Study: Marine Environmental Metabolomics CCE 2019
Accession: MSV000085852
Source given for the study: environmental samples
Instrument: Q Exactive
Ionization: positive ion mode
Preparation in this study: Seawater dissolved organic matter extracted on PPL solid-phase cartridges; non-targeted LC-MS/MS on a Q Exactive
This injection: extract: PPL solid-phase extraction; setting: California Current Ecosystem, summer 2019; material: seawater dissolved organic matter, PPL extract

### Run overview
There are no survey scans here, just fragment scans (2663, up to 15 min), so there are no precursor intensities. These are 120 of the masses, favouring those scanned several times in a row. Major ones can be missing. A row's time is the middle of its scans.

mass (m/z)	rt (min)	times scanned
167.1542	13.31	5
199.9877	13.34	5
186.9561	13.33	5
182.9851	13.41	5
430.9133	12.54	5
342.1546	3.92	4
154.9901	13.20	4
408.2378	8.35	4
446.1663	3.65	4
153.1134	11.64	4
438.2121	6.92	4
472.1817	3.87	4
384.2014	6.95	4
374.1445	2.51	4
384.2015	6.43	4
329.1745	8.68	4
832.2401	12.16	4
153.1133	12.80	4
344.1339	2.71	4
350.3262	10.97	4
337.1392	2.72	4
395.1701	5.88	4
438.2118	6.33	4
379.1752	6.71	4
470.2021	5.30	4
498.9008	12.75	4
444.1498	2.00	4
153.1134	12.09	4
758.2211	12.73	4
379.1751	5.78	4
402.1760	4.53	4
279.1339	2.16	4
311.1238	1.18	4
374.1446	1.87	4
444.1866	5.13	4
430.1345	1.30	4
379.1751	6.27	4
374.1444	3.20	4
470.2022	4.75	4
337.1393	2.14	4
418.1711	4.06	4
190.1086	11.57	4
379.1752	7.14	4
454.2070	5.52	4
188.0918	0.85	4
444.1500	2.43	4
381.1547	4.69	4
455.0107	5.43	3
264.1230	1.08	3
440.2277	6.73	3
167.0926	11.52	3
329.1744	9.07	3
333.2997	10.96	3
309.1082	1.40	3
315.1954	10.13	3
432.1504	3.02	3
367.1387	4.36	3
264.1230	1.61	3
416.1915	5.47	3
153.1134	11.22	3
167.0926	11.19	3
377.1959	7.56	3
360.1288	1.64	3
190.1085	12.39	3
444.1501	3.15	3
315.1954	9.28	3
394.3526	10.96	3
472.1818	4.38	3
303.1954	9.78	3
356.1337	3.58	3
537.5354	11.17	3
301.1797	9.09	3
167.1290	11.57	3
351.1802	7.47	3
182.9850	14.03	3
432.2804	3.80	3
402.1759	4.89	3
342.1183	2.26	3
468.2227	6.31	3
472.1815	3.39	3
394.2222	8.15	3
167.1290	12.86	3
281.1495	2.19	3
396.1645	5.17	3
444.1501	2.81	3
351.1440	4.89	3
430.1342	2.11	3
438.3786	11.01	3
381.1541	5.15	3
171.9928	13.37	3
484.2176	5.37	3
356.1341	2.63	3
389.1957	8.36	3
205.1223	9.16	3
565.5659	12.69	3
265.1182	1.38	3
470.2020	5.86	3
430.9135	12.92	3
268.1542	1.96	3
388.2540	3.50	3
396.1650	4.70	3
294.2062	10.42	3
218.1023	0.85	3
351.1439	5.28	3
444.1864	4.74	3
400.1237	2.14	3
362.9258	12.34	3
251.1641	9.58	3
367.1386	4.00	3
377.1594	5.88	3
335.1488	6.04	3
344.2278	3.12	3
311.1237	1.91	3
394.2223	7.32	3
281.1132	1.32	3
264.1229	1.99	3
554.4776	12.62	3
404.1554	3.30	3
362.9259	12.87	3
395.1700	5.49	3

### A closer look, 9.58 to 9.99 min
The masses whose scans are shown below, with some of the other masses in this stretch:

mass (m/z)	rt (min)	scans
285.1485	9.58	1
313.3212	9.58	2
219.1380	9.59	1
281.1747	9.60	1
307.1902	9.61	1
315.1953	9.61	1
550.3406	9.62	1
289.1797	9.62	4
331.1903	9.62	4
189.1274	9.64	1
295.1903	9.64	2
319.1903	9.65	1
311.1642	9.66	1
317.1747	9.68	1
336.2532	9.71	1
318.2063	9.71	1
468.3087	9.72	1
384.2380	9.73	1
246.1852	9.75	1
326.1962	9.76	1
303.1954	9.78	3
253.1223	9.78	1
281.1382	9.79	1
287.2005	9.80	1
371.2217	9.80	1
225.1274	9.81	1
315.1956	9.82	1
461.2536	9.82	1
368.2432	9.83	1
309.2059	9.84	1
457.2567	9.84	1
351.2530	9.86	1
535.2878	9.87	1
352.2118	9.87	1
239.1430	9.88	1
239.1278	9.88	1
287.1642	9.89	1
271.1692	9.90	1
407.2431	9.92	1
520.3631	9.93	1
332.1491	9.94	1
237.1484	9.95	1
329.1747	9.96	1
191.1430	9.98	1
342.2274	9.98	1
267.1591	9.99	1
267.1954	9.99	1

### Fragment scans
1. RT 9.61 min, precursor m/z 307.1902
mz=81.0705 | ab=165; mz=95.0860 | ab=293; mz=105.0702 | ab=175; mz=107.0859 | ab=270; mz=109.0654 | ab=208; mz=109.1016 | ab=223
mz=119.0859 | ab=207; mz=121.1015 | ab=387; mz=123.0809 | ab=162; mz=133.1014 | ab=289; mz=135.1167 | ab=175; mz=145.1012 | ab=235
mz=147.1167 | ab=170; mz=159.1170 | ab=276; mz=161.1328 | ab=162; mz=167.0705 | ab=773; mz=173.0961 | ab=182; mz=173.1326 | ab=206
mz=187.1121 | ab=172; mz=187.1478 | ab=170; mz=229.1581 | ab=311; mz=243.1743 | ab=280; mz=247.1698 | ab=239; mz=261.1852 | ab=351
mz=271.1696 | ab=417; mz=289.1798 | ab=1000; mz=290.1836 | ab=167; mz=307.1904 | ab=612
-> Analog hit: 12,15-dihydroxy-7-methyl-8-oxabicyclo[11.3.0]hexadeca-2,10-dien-9-one | CC1CCCC=CC2CC(O)CC2C(O)C=CC(=O)O1 | [M+H-H2O]+ | delta +44.0262 | +C2H4O. That gives C18H27O4+. The link is tentative.
Peak assignments: 81.0705: C6H9+ | 95.0860: C7H11+ | 105.0702: C8H9+ | 107.0859: C8H11+ | 109.1016: C8H13+ (C10H14O4 lost) | 119.0859: C9H11+ (C9H16O4 lost) | 121.1015: C9H13+ (C9H14O4 lost) | 123.0809: C8H11O+ (C10H16O3 lost) | 135.1167: C10H15+ (C8H12O4 lost) | 147.1167: C11H15+ (C7H12O4 lost) | 159.1170: C12H15+ (C6H12O4 lost) | 161.1328: C12H17+ (C6H10O4 lost) | 173.1326: C13H17+ (C5H10O4 lost) | 187.1121: C13H15O+ (C5H12O3 lost) | 243.1743: C17H23O+ (CH2O2 + H2O lost) | 247.1698: C16H23O2+ (C2H4O2 lost) | 261.1852: C17H25O2+ (CH2O2 lost) | 271.1696: C18H23O2+ (2 H2O lost) | 289.1798: C18H25O3+ (H2O lost) | 307.1904: C18H27O4+ precursor

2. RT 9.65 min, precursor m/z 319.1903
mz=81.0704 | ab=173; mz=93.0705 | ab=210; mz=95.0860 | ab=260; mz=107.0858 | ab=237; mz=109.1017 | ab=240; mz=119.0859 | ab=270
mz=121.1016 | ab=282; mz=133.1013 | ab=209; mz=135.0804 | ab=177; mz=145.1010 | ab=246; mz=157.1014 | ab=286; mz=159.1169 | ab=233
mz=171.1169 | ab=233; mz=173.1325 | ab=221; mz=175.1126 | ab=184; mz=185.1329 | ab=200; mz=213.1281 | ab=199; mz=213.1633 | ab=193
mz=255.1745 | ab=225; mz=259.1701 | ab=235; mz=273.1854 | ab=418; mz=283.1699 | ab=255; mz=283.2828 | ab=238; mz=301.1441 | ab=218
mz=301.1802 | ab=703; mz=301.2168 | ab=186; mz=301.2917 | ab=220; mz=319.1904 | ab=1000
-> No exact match. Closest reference: 3,8,12,16-tetramethyl-7,18-dioxatricyclo[13.3.0.06,8]octadeca-2,11,15-trien-17-one, CC1=CCCC2(C)OC2CCC(C)=CC2OC(=O)C(C)=C2CC1 ([M+H]+ 317.2111), shifted by +1.9793 (+O -CH2). Ion C19H27O4+, neutral C19H26O4. The scaffold is a hypothesis.
Peak assignments: 81.0704: C6H9+ | 93.0705: C7H9+ | 95.0860: C7H11+ | 107.0858: C8H11+ | 109.1017: C8H13+ | 119.0859: C9H11+ | 121.1016: C9H13+ (C10H14O4 lost) | 135.0804: C9H11O+ (C10H16O3 lost) | 159.1169: C12H15+ (C7H12O4 lost) | 171.1169: C13H15+ (C6H12O4 lost) | 173.1325: C13H17+ (C6H10O4 lost) | 175.1126: C12H15O+ (C7H12O3 lost) | 185.1329: C14H17+ (C5H10O4 lost) | 213.1281: C15H17O+ (C4H10O3 lost) | 255.1745: C18H23O+ (CH2O2 + H2O lost) | 259.1701: C17H23O2+ (C2H4O2 lost) | 273.1854: C18H25O2+ (CH2O2 lost) | 283.1699: C19H23O2+ (2 H2O lost) | 301.1802: C19H25O3+ (H2O lost) | 319.1904: C19H27O4+ precursor

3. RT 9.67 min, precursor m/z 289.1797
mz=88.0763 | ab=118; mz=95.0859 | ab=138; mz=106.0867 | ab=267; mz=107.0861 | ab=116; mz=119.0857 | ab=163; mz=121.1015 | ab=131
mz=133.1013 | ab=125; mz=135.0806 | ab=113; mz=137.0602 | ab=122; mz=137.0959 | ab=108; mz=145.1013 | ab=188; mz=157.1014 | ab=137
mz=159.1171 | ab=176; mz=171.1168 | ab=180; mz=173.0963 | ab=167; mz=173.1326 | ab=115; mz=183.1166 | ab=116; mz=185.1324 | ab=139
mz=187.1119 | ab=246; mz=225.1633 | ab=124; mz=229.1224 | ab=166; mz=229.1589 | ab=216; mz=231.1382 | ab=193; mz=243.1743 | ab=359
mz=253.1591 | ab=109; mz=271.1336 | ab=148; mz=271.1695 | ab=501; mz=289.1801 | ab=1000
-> Composition C18H25O3+; not identified further.
Peak assignments: 95.0859: C7H11+ (C11H14O3 lost) | 107.0861: C8H11+ (C10H14O3 lost) | 119.0857: C9H11+ (C9H14O3 lost) | 121.1015: C9H13+ (C9H12O3 lost) | 135.0806: C9H11O+ (C9H14O2 lost) | 137.0602: C8H9O2+ (C10H16O lost) | 137.0959: C9H13O+ (C9H12O2 lost) | 159.1171: C12H15+ (C6H10O3 lost) | 171.1168: C13H15+ (C5H10O3 lost) | 173.1326: C13H17+ (C5H8O3 lost) | 183.1166: C14H15+ (C4H10O3 lost) | 185.1324: C14H17+ (C4H8O3 lost) | 187.1119: C13H15O+ (C5H10O2 lost) | 229.1224: C15H17O2+ (C3H8O lost) | 229.1589: C16H21O+ (C2H4O2 lost) | 231.1382: C15H19O2+ (C3H6O lost) | 243.1743: C17H23O+ (CH2O2 lost) | 253.1591: C18H21O+ (2 H2O lost) | 271.1695: C18H23O2+ (H2O lost) | 289.1801: C18H25O3+ precursor

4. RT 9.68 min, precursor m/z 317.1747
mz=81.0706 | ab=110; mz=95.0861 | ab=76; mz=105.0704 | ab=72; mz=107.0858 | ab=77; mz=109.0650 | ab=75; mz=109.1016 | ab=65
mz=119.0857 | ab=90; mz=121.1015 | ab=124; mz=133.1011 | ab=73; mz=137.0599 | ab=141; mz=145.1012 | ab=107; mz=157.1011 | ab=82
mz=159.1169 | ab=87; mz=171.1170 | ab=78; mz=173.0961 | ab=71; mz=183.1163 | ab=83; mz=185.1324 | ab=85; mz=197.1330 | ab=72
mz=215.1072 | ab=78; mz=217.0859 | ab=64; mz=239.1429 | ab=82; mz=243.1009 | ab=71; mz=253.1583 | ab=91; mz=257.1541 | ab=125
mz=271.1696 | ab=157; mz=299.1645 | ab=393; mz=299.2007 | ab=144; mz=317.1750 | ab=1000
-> Composition C19H25O4+; not identified further.
Peak assignments: 81.0706: C6H9+ | 95.0861: C7H11+ | 105.0704: C8H9+ | 107.0858: C8H11+ | 109.0650: C7H9O+ | 109.1016: C8H13+ | 119.0857: C9H11+ (C10H14O4 lost) | 121.1015: C9H13+ (C10H12O4 lost) | 137.0599: C8H9O2+ (C11H16O2 lost) | 159.1169: C12H15+ (C7H10O4 lost) | 171.1170: C13H15+ (C6H10O4 lost) | 185.1324: C14H17+ (C5H8O4 lost) | 197.1330: C15H17+ (C4H8O4 lost) | 215.1072: C14H15O2+ (C5H10O2 lost) | 217.0859: C13H13O3+ (C6H12O lost) | 239.1429: C17H19O+ (C2H6O3 lost) | 257.1541: C17H21O2+ (C2H4O2 lost) | 271.1696: C18H23O2+ (CH2O2 lost) | 299.1645: C19H23O3+ (H2O lost) | 317.1750: C19H25O4+ precursor

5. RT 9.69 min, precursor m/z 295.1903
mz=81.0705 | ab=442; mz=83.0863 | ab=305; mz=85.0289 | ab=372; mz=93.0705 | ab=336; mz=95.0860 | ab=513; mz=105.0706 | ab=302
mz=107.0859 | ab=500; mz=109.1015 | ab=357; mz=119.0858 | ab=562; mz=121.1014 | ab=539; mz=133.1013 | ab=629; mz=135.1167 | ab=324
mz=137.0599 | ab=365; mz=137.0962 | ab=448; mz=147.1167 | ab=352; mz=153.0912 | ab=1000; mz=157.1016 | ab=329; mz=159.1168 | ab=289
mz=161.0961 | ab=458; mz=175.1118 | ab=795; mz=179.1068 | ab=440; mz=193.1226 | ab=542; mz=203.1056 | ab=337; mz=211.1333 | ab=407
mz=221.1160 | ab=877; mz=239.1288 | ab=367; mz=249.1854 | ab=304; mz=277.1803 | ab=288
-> Composition C17H27O4+; not identified further.
Peak assignments: 81.0705: C6H9+ | 83.0863: C6H11+ | 85.0289: C4H5O2+ | 93.0705: C7H9+ | 95.0860: C7H11+ | 105.0706: C8H9+ (C9H18O4 lost) | 107.0859: C8H11+ (C9H16O4 lost) | 109.1015: C8H13+ (C9H14O4 lost) | 119.0858: C9H11+ (C8H16O4 lost) | 121.1014: C9H13+ (C8H14O4 lost) | 135.1167: C10H15+ (C7H12O4 lost) | 137.0599: C8H9O2+ (C9H18O2 lost) | 137.0962: C9H13O+ (C8H14O3 lost) | 147.1167: C11H15+ (C6H12O4 lost) | 153.0912: C9H13O2+ (C8H14O2 lost) | 159.1168: C12H15+ (C5H12O4 lost) | 161.0961: C11H13O+ (C6H14O3 lost) | 175.1118: C12H15O+ (C5H12O3 lost) | 179.1068: C11H15O2+ (C6H12O2 lost) | 193.1226: C12H17O2+ (C5H10O2 lost) | 211.1333: C12H19O3+ (C5H8O lost) | 239.1288: C13H19O4+ (C4H8 lost) | 249.1854: C16H25O2+ (CH2O2 lost) | 277.1803: C17H25O3+ (H2O lost)

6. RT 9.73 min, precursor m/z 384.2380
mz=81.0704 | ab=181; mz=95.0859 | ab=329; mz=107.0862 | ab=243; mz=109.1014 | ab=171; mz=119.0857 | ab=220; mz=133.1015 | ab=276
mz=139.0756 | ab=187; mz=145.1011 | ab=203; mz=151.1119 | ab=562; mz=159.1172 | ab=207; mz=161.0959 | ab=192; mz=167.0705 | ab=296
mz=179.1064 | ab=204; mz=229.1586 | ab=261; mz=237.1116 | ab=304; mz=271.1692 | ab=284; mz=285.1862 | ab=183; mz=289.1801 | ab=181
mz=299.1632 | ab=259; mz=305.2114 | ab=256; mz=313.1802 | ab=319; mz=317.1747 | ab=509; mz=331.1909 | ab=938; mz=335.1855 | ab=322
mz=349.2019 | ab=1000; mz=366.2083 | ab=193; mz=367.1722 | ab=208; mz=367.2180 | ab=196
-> C20H34NO6+; most likely C20H30O6 as [M+NH4]+. No structure assigned.
Peak assignments: 81.0704: C6H9+ | 95.0859: C7H11+ | 107.0862: C8H11+ | 109.1014: C8H13+ | 119.0857: C9H11+ | 139.0756: C8H11O2+ | 151.1119: C10H15O+ | 159.1172: C12H15+ | 161.0959: C11H13O+ | 167.0705: C9H11O3+ | 179.1064: C11H15O2+ | 271.1692: C18H23O2+ | 285.1862: C19H25O2+ | 289.1801: C18H25O3+ | 305.2114: C19H29O3+ (CH5NO3 lost) | 313.1802: C20H25O3+ | 317.1747: C19H25O4+ | 331.1909: C20H27O4+ (2 H2O + NH3 lost) | 335.1855: C19H27O5+ | 349.2019: C20H29O5+ (H2O + NH3 lost)

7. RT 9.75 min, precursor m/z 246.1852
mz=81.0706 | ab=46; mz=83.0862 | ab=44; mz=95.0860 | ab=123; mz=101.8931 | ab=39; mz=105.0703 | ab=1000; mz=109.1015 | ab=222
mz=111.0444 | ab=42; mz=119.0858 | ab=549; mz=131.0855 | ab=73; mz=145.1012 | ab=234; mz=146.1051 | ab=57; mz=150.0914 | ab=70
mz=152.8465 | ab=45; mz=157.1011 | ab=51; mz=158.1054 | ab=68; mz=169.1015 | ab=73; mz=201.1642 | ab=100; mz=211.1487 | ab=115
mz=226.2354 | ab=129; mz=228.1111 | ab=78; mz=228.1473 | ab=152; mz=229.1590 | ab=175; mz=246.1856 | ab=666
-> Composition C16H24NO+; not identified further.
Peak assignments: 81.0706: C6H9+ (C10H15NO lost) | 83.0862: C6H11+ (C10H13NO lost) | 95.0860: C7H11+ (C9H13NO lost) | 105.0703: C8H9+ (C8H15NO lost) | 109.1015: C8H13+ (C8H11NO lost) | 119.0858: C9H11+ (C7H13NO lost) | 131.0855: C10H11+ (C6H13NO lost) | 150.0914: C9H12NO+ (C7H12 lost) | 169.1015: C13H13+ | 201.1642: C15H21+ (CH3NO lost) | 211.1487: C16H19+ (H2O + NH3 lost) | 229.1590: C16H21O+ (NH3 lost) | 246.1856: C16H24NO+ precursor

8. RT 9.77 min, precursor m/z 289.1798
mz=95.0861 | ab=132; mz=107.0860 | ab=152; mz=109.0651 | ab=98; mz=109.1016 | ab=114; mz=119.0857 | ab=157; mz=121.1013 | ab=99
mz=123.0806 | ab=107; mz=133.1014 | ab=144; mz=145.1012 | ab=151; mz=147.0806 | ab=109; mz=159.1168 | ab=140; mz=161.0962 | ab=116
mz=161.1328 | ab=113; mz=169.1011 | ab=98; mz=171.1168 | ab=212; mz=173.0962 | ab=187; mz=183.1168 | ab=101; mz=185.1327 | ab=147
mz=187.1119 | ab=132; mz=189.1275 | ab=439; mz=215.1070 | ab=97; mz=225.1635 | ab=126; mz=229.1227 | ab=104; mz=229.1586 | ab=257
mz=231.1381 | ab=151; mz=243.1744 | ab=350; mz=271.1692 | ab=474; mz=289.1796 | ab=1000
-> Composition C18H25O3+; not identified further.
Peak assignments: 95.0861: C7H11+ (C11H14O3 lost) | 107.0860: C8H11+ (C10H14O3 lost) | 109.0651: C7H9O+ (C11H16O2 lost) | 109.1016: C8H13+ (C10H12O3 lost) | 119.0857: C9H11+ (C9H14O3 lost) | 121.1013: C9H13+ (C9H12O3 lost) | 123.0806: C8H11O+ (C10H14O2 lost) | 147.0806: C10H11O+ (C8H14O2 lost) | 159.1168: C12H15+ (C6H10O3 lost) | 161.0962: C11H13O+ (C7H12O2 lost) | 161.1328: C12H17+ (C6H8O3 lost) | 169.1011: C13H13+ (C5H12O3 lost) | 171.1168: C13H15+ (C5H10O3 lost) | 183.1168: C14H15+ (C4H10O3 lost) | 185.1327: C14H17+ (C4H8O3 lost) | 187.1119: C13H15O+ (C5H10O2 lost) | 189.1275: C13H17O+ (C5H8O2 lost) | 215.1070: C14H15O2+ (C4H10O lost) | 225.1635: C17H21+ (CH2O2 + H2O lost) | 229.1227: C15H17O2+ (C3H8O lost) | 229.1586: C16H21O+ (C2H4O2 lost) | 231.1381: C15H19O2+ (C3H6O lost) | 243.1744: C17H23O+ (CH2O2 lost) | 271.1692: C18H23O2+ (H2O lost) | 289.1796: C18H25O3+ precursor

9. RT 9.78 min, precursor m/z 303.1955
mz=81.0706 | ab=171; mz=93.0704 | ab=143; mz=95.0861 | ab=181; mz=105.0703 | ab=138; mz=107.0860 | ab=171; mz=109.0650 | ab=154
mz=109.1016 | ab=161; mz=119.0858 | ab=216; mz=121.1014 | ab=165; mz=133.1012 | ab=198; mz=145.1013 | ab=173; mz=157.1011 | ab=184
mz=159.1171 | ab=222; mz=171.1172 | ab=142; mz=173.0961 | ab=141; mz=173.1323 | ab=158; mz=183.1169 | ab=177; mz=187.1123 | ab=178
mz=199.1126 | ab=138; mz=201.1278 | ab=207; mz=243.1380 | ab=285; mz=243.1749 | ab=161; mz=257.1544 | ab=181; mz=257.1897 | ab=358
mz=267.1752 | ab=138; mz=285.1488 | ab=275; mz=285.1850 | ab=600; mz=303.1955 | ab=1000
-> Composition C19H27O3+; not identified further.
Peak assignments: 81.0706: C6H9+ | 93.0704: C7H9+ | 95.0861: C7H11+ | 105.0703: C8H9+ (C11H18O3 lost) | 107.0860: C8H11+ (C11H16O3 lost) | 109.0650: C7H9O+ (C12H18O2 lost) | 109.1016: C8H13+ (C11H14O3 lost) | 119.0858: C9H11+ (C10H16O3 lost) | 121.1014: C9H13+ (C10H14O3 lost) | 159.1171: C12H15+ (C7H12O3 lost) | 171.1172: C13H15+ (C6H12O3 lost) | 173.1323: C13H17+ (C6H10O3 lost) | 183.1169: C14H15+ (C5H12O3 lost) | 187.1123: C13H15O+ (C6H12O2 lost) | 199.1126: C14H15O+ (C5H12O2 lost) | 201.1278: C14H17O+ (C5H10O2 lost) | 243.1380: C16H19O2+ (C3H8O lost) | 243.1749: C17H23O+ (C2H4O2 lost) | 257.1544: C17H21O2+ (C2H6O lost) | 267.1752: C19H23O+ (2 H2O lost) | 285.1850: C19H25O2+ (H2O lost) | 303.1955: C19H27O3+ precursor

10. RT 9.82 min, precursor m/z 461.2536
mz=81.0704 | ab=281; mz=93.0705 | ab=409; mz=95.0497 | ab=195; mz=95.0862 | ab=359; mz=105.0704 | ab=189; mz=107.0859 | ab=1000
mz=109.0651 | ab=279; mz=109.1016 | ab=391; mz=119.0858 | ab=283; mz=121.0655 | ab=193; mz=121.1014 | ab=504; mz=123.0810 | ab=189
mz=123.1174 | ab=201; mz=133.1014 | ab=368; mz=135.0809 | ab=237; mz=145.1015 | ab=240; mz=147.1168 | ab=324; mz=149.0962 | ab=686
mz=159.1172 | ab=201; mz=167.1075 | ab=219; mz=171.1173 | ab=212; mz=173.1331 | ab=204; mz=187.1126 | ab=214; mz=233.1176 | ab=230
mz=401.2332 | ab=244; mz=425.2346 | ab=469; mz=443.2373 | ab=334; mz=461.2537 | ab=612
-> Composition C26H37O7+; not identified further.
Peak assignments: 81.0704: C6H9+ | 93.0705: C7H9+ | 95.0497: C6H7O+ | 95.0862: C7H11+ | 105.0704: C8H9+ | 107.0859: C8H11+ | 109.0651: C7H9O+ | 109.1016: C8H13+ | 119.0858: C9H11+ | 121.0655: C8H9O+ | 121.1014: C9H13+ | 123.0810: C8H11O+ | 123.1174: C9H15+ | 135.0809: C9H11O+ | 147.1168: C11H15+ | 149.0962: C10H13O+ | 159.1172: C12H15+ | 167.1075: C10H15O2+ | 171.1173: C13H15+ | 173.1331: C13H17+ | 187.1126: C13H15O+ | 233.1176: C14H17O3+ | 401.2332: C24H33O5+ (C2H4O2 lost) | 425.2346: C26H33O5+ (2 H2O lost) | 461.2537: C26H37O7+ precursor

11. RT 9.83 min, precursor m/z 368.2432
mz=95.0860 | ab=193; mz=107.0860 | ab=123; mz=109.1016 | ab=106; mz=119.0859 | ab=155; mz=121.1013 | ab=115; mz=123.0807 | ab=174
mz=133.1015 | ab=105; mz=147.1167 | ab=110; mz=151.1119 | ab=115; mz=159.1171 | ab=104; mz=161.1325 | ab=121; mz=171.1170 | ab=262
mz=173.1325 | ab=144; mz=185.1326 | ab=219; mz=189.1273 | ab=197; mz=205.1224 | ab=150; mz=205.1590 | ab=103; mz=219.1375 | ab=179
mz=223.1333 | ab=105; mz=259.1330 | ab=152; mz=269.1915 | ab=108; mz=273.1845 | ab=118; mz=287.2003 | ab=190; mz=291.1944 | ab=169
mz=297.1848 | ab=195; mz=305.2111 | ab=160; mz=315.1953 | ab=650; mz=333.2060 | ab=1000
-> C20H34NO5+; most likely C20H30O5 as [M+NH4]+. No structure assigned.
Peak assignments: 95.0860: C7H11+ | 107.0860: C8H11+ | 109.1016: C8H13+ | 119.0859: C9H11+ | 121.1013: C9H13+ | 123.0807: C8H11O+ | 147.1167: C11H15+ | 151.1119: C10H15O+ | 159.1171: C12H15+ | 161.1325: C12H17+ | 171.1170: C13H15+ | 173.1325: C13H17+ (C7H17NO5 lost) | 185.1326: C14H17+ | 189.1273: C13H17O+ (C7H17NO4 lost) | 205.1224: C13H17O2+ (C7H17NO3 lost) | 205.1590: C14H21O+ (C6H13NO4 lost) | 223.1333: C13H19O3+ (C7H15NO2 lost) | 269.1915: C19H25O+ | 297.1848: C20H25O2+ | 305.2111: C19H29O3+ (CH5NO2 lost) | 333.2060: C20H29O4+ (H2O + NH3 lost)

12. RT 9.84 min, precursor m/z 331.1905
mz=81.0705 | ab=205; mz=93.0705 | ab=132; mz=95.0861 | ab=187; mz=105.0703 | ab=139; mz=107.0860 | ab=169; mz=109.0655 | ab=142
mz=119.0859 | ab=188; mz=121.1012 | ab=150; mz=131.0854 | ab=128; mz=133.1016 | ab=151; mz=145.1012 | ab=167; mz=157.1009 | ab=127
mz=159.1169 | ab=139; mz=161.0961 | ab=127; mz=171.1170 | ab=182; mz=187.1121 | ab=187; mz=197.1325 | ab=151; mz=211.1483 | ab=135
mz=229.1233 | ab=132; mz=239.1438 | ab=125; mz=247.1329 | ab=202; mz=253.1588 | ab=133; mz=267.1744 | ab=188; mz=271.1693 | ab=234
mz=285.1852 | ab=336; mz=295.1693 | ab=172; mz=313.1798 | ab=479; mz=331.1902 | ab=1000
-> Composition C20H27O4+; not identified further.
Peak assignments: 81.0705: C6H9+ | 93.0705: C7H9+ | 95.0861: C7H11+ | 105.0703: C8H9+ | 107.0860: C8H11+ | 109.0655: C7H9O+ | 119.0859: C9H11+ | 121.1012: C9H13+ | 131.0854: C10H11+ | 159.1169: C12H15+ (C8H12O4 lost) | 161.0961: C11H13O+ (C9H14O3 lost) | 171.1170: C13H15+ (C7H12O4 lost) | 187.1121: C13H15O+ (C7H12O3 lost) | 197.1325: C15H17+ (C5H10O4 lost) | 211.1483: C16H19+ (C4H8O4 lost) | 229.1233: C15H17O2+ (C5H10O2 lost) | 239.1438: C17H19O+ (C3H8O3 lost) | 247.1329: C15H19O3+ (C5H8O lost) | 253.1588: C18H21O+ (C2H6O3 lost) | 267.1744: C19H23O+ (CH2O2 + H2O lost) | 271.1693: C18H23O2+ (C2H4O2 lost) | 285.1852: C19H25O2+ (CH2O2 lost) | 295.1693: C20H23O2+ (2 H2O lost) | 313.1798: C20H25O3+ (H2O lost) | 331.1902: C20H27O4+ precursor

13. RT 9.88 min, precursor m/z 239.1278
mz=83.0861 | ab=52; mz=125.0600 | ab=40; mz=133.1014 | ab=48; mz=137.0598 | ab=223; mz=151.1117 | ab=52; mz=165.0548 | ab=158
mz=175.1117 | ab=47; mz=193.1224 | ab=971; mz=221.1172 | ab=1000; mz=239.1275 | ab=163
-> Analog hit: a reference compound | CC(C(=O)O)=C1CCC2(C)CCC(O)C(C)C2C1=O | [M+H]+ | delta -28.0313 | -C2H4. Ion C13H19O4+, neutral C13H18O4. The formula is firmer than the structure.
Peak assignments: 83.0861: C6H11+ (C7H8O4 lost) | 175.1117: C12H15O+ (CH2O2 + H2O lost) | 193.1224: C12H17O2+ (CH2O2 lost) | 221.1172: C13H17O3+ (H2O lost) | 239.1275: C13H19O4+ precursor

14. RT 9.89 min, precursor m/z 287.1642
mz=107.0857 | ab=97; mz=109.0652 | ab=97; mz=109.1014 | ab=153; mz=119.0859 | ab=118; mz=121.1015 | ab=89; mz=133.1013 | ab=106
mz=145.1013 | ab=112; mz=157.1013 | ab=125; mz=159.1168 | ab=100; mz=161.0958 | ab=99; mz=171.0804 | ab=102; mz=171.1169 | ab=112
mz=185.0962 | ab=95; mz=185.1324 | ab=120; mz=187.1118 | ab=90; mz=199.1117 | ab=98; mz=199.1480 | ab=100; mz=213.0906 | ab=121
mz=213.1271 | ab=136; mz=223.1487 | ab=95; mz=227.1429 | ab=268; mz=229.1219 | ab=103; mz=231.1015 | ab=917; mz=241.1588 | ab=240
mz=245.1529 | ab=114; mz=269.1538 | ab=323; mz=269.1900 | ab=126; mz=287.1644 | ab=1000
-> Composition C18H23O3+; not identified further.
Peak assignments: 107.0857: C8H11+ (C10H12O3 lost) | 109.0652: C7H9O+ (C11H14O2 lost) | 109.1014: C8H13+ (C10H10O3 lost) | 119.0859: C9H11+ (C9H12O3 lost) | 121.1015: C9H13+ (C9H10O3 lost) | 159.1168: C12H15+ (C6H8O3 lost) | 161.0958: C11H13O+ (C7H10O2 lost) | 171.0804: C12H11O+ (C6H12O2 lost) | 171.1169: C13H15+ (C5H8O3 lost) | 185.0962: C13H13O+ (C5H10O2 lost) | 185.1324: C14H17+ (C4H6O3 lost) | 187.1118: C13H15O+ (C5H8O2 lost) | 199.1117: C14H15O+ (C4H8O2 lost) | 199.1480: C15H19+ (C3H4O3 lost) | 213.0906: C14H13O2+ (C4H10O lost) | 213.1271: C15H17O+ (C3H6O2 lost) | 223.1487: C17H19+ (CH2O2 + H2O lost) | 227.1429: C16H19O+ (C2H4O2 lost) | 231.1015: C14H15O3+ (C4H8 lost) | 241.1588: C17H21O+ (CH2O2 lost) | 269.1538: C18H21O2+ (H2O lost) | 287.1644: C18H23O3+ precursor

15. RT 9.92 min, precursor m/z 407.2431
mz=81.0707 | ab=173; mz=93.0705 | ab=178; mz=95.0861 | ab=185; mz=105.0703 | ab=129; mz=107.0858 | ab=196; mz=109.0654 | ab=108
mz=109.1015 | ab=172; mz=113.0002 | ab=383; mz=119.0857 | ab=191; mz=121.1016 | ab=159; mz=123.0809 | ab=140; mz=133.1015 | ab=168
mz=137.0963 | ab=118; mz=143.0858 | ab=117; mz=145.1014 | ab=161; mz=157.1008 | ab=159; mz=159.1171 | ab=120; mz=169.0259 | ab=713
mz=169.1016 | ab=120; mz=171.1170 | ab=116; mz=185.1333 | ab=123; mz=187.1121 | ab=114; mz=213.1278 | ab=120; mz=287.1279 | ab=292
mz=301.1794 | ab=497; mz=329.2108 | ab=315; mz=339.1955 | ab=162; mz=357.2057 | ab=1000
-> C23H35O6+; most likely C23H34O6 as [M+H]+. No structure assigned.
Peak assignments: 81.0707: C6H9+ | 93.0705: C7H9+ | 95.0861: C7H11+ | 105.0703: C8H9+ | 107.0858: C8H11+ | 109.0654: C7H9O+ | 109.1015: C8H13+ | 119.0857: C9H11+ | 121.1016: C9H13+ | 123.0809: C8H11O+ | 137.0963: C9H13O+ | 143.0858: C11H11+ | 159.1171: C12H15+ | 169.1016: C13H13+ | 171.1170: C13H15+ | 185.1333: C14H17+ | 187.1121: C13H15O+ | 213.1278: C15H17O+ (C8H18O5 lost) | 339.1955: C22H27O3+

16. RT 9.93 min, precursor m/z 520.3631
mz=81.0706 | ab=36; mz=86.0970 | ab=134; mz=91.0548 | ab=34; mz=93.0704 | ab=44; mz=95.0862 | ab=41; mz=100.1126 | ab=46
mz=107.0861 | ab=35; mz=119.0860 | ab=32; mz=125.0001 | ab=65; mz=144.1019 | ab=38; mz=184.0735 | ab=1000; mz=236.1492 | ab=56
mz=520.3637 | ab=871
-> Precursor ion composition C30H50NO6+; no structure assigned.
Peak assignments: 86.0970: C5H12N+ | 93.0704: C7H9+ | 95.0862: C7H11+ | 100.1126: C6H14N+ | 236.1492: C10H22NO5+ | 520.3637: C30H50NO6+ precursor

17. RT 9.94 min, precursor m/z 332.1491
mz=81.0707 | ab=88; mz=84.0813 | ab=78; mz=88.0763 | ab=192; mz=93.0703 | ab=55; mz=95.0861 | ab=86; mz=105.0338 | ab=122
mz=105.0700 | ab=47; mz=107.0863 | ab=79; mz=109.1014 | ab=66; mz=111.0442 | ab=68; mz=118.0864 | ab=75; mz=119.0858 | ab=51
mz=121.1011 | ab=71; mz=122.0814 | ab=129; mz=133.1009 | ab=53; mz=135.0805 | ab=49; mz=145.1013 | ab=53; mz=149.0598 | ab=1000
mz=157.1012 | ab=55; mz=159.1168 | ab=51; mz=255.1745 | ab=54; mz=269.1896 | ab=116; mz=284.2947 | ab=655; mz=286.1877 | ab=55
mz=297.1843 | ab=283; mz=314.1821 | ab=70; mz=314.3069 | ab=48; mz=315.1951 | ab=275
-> C18H22NO5+; most likely C18H21NO5 as [M+H]+. No structure assigned.
Peak assignments: 81.0707: C6H9+ | 84.0813: C5H10N+ | 88.0763: C4H10NO+ | 93.0703: C7H9+ | 95.0861: C7H11+ | 105.0338: C7H5O+ | 105.0700: C8H9+ | 107.0863: C8H11+ | 109.1014: C8H13+ | 111.0442: C6H7O2+ | 118.0864: C5H12NO2+ | 119.0858: C9H11+ | 121.1011: C9H13+ | 122.0814: C4H12NO3+ | 135.0805: C9H11O+ (C9H11NO4 lost) | 149.0598: C9H9O2+ (C9H13NO3 lost) | 159.1168: C12H15+ (C6H7NO5 lost)
Possible structures for C18H18O5 [M+NH4]+ (probability): Diethylene glycol dibenzoate, O=C(OCCOCCOC(=O)c1ccccc1)c1ccccc1, p=0.13 | something else, p=0.87

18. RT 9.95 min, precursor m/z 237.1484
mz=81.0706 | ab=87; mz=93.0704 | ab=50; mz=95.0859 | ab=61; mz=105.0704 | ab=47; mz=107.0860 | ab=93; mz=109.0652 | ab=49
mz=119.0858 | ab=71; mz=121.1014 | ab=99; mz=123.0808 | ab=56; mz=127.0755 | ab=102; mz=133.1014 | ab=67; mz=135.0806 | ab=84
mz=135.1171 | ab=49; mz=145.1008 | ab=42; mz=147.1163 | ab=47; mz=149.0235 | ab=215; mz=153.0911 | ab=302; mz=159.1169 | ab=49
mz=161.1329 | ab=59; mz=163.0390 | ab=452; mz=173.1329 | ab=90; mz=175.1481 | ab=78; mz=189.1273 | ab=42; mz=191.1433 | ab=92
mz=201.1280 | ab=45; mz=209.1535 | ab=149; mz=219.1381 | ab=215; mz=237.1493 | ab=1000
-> Composition C14H21O3+; not identified further.
Peak assignments: 81.0706: C6H9+ (C8H12O3 lost) | 93.0704: C7H9+ (C7H12O3 lost) | 95.0859: C7H11+ (C7H10O3 lost) | 105.0704: C8H9+ (C6H12O3 lost) | 107.0860: C8H11+ (C6H10O3 lost) | 109.0652: C7H9O+ (C7H12O2 lost) | 119.0858: C9H11+ (C5H10O3 lost) | 121.1014: C9H13+ (C5H8O3 lost) | 123.0808: C8H11O+ (C6H10O2 lost) | 127.0755: C7H11O2+ (C7H10O lost) | 135.0806: C9H11O+ (C5H10O2 lost) | 135.1171: C10H15+ (C4H6O3 lost) | 147.1163: C11H15+ (C3H6O3 lost) | 153.0911: C9H13O2+ (C5H8O lost) | 159.1169: C12H15+ (C2H6O3 lost) | 161.1329: C12H17+ (C2H4O3 lost) | 173.1329: C13H17+ (CH2O2 + H2O lost) | 175.1481: C13H19+ (CH2O3 lost) | 189.1273: C13H17O+ (CH4O2 lost) | 191.1433: C13H19O+ (CH2O2 lost) | 201.1280: C14H17O+ (2 H2O lost) | 209.1535: C13H21O2+ (CO lost) | 219.1381: C14H19O2+ (H2O lost) | 237.1493: C14H21O3+ precursor

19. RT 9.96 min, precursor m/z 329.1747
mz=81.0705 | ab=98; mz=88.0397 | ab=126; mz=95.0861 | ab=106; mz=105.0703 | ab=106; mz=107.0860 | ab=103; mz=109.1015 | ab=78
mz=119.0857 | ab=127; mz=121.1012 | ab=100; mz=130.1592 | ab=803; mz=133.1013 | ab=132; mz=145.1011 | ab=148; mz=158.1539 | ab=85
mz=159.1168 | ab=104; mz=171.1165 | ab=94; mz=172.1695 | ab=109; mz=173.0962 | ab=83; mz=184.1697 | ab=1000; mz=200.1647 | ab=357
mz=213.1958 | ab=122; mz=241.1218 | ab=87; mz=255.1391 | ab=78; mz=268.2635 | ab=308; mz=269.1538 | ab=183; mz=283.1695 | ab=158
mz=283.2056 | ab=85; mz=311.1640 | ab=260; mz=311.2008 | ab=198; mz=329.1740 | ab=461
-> C20H25O4+; most likely C20H24O4 as [M+H]+. No structure assigned. Some main peaks are unassigned, so the spectrum may be mixed.

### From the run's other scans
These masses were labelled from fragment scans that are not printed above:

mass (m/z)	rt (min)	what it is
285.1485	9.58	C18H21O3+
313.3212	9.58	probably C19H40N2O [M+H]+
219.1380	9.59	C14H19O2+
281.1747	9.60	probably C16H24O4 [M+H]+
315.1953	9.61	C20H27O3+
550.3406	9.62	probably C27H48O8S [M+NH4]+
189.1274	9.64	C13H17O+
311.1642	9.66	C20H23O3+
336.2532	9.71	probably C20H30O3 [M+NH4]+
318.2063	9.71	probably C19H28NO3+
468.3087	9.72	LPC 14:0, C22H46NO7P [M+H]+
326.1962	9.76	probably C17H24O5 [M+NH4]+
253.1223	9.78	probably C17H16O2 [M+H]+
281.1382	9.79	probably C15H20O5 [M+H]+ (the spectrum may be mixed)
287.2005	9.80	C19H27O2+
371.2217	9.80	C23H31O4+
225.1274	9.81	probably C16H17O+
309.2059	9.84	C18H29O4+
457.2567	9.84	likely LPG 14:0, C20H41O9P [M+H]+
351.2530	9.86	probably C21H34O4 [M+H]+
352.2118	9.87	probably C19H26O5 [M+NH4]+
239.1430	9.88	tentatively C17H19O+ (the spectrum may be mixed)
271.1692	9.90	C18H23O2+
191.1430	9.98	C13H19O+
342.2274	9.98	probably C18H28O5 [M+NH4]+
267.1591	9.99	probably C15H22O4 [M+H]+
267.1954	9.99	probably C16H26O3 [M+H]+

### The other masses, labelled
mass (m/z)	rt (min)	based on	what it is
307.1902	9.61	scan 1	C18H27O4+
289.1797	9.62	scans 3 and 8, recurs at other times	C18H25O3+ (perhaps background, or a peak's tail)
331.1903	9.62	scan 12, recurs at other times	C20H27O4+ (perhaps background, or a peak's tail)
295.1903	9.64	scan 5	C17H27O4+
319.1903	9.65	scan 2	probably C19H26O4 [M+H]+
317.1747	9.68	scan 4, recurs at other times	C19H25O4+ (perhaps background, or a peak's tail)
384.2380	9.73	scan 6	probably C20H30O6 [M+NH4]+
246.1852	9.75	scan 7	C16H24NO+
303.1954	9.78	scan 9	C19H27O3+
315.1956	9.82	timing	probably [M+H-2H2O]+ of the molecule that gives 368.2432 (C20H30O5)
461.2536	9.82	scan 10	C26H37O7+
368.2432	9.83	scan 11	probably C20H30O5 [M+NH4]+
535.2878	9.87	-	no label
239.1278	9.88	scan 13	probably C13H18O4 [M+H]+
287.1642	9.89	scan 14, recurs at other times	C18H23O3+ (perhaps background, or a peak's tail)
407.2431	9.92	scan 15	probably C23H34O6 [M+H]+
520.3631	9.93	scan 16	C30H50NO6+
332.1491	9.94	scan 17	probably C18H21NO5 [M+H]+
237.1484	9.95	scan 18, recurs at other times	C14H21O3+ (perhaps background, or a peak's tail)
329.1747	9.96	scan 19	probably C20H24O4 [M+H]+ (the spectrum may be mixed)

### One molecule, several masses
- At 9.83 min, 2 masses probably come from one molecule, C20H30O5: 368.2432 [M+NH4]+ and 315.1956 [M+H-2H2O]+.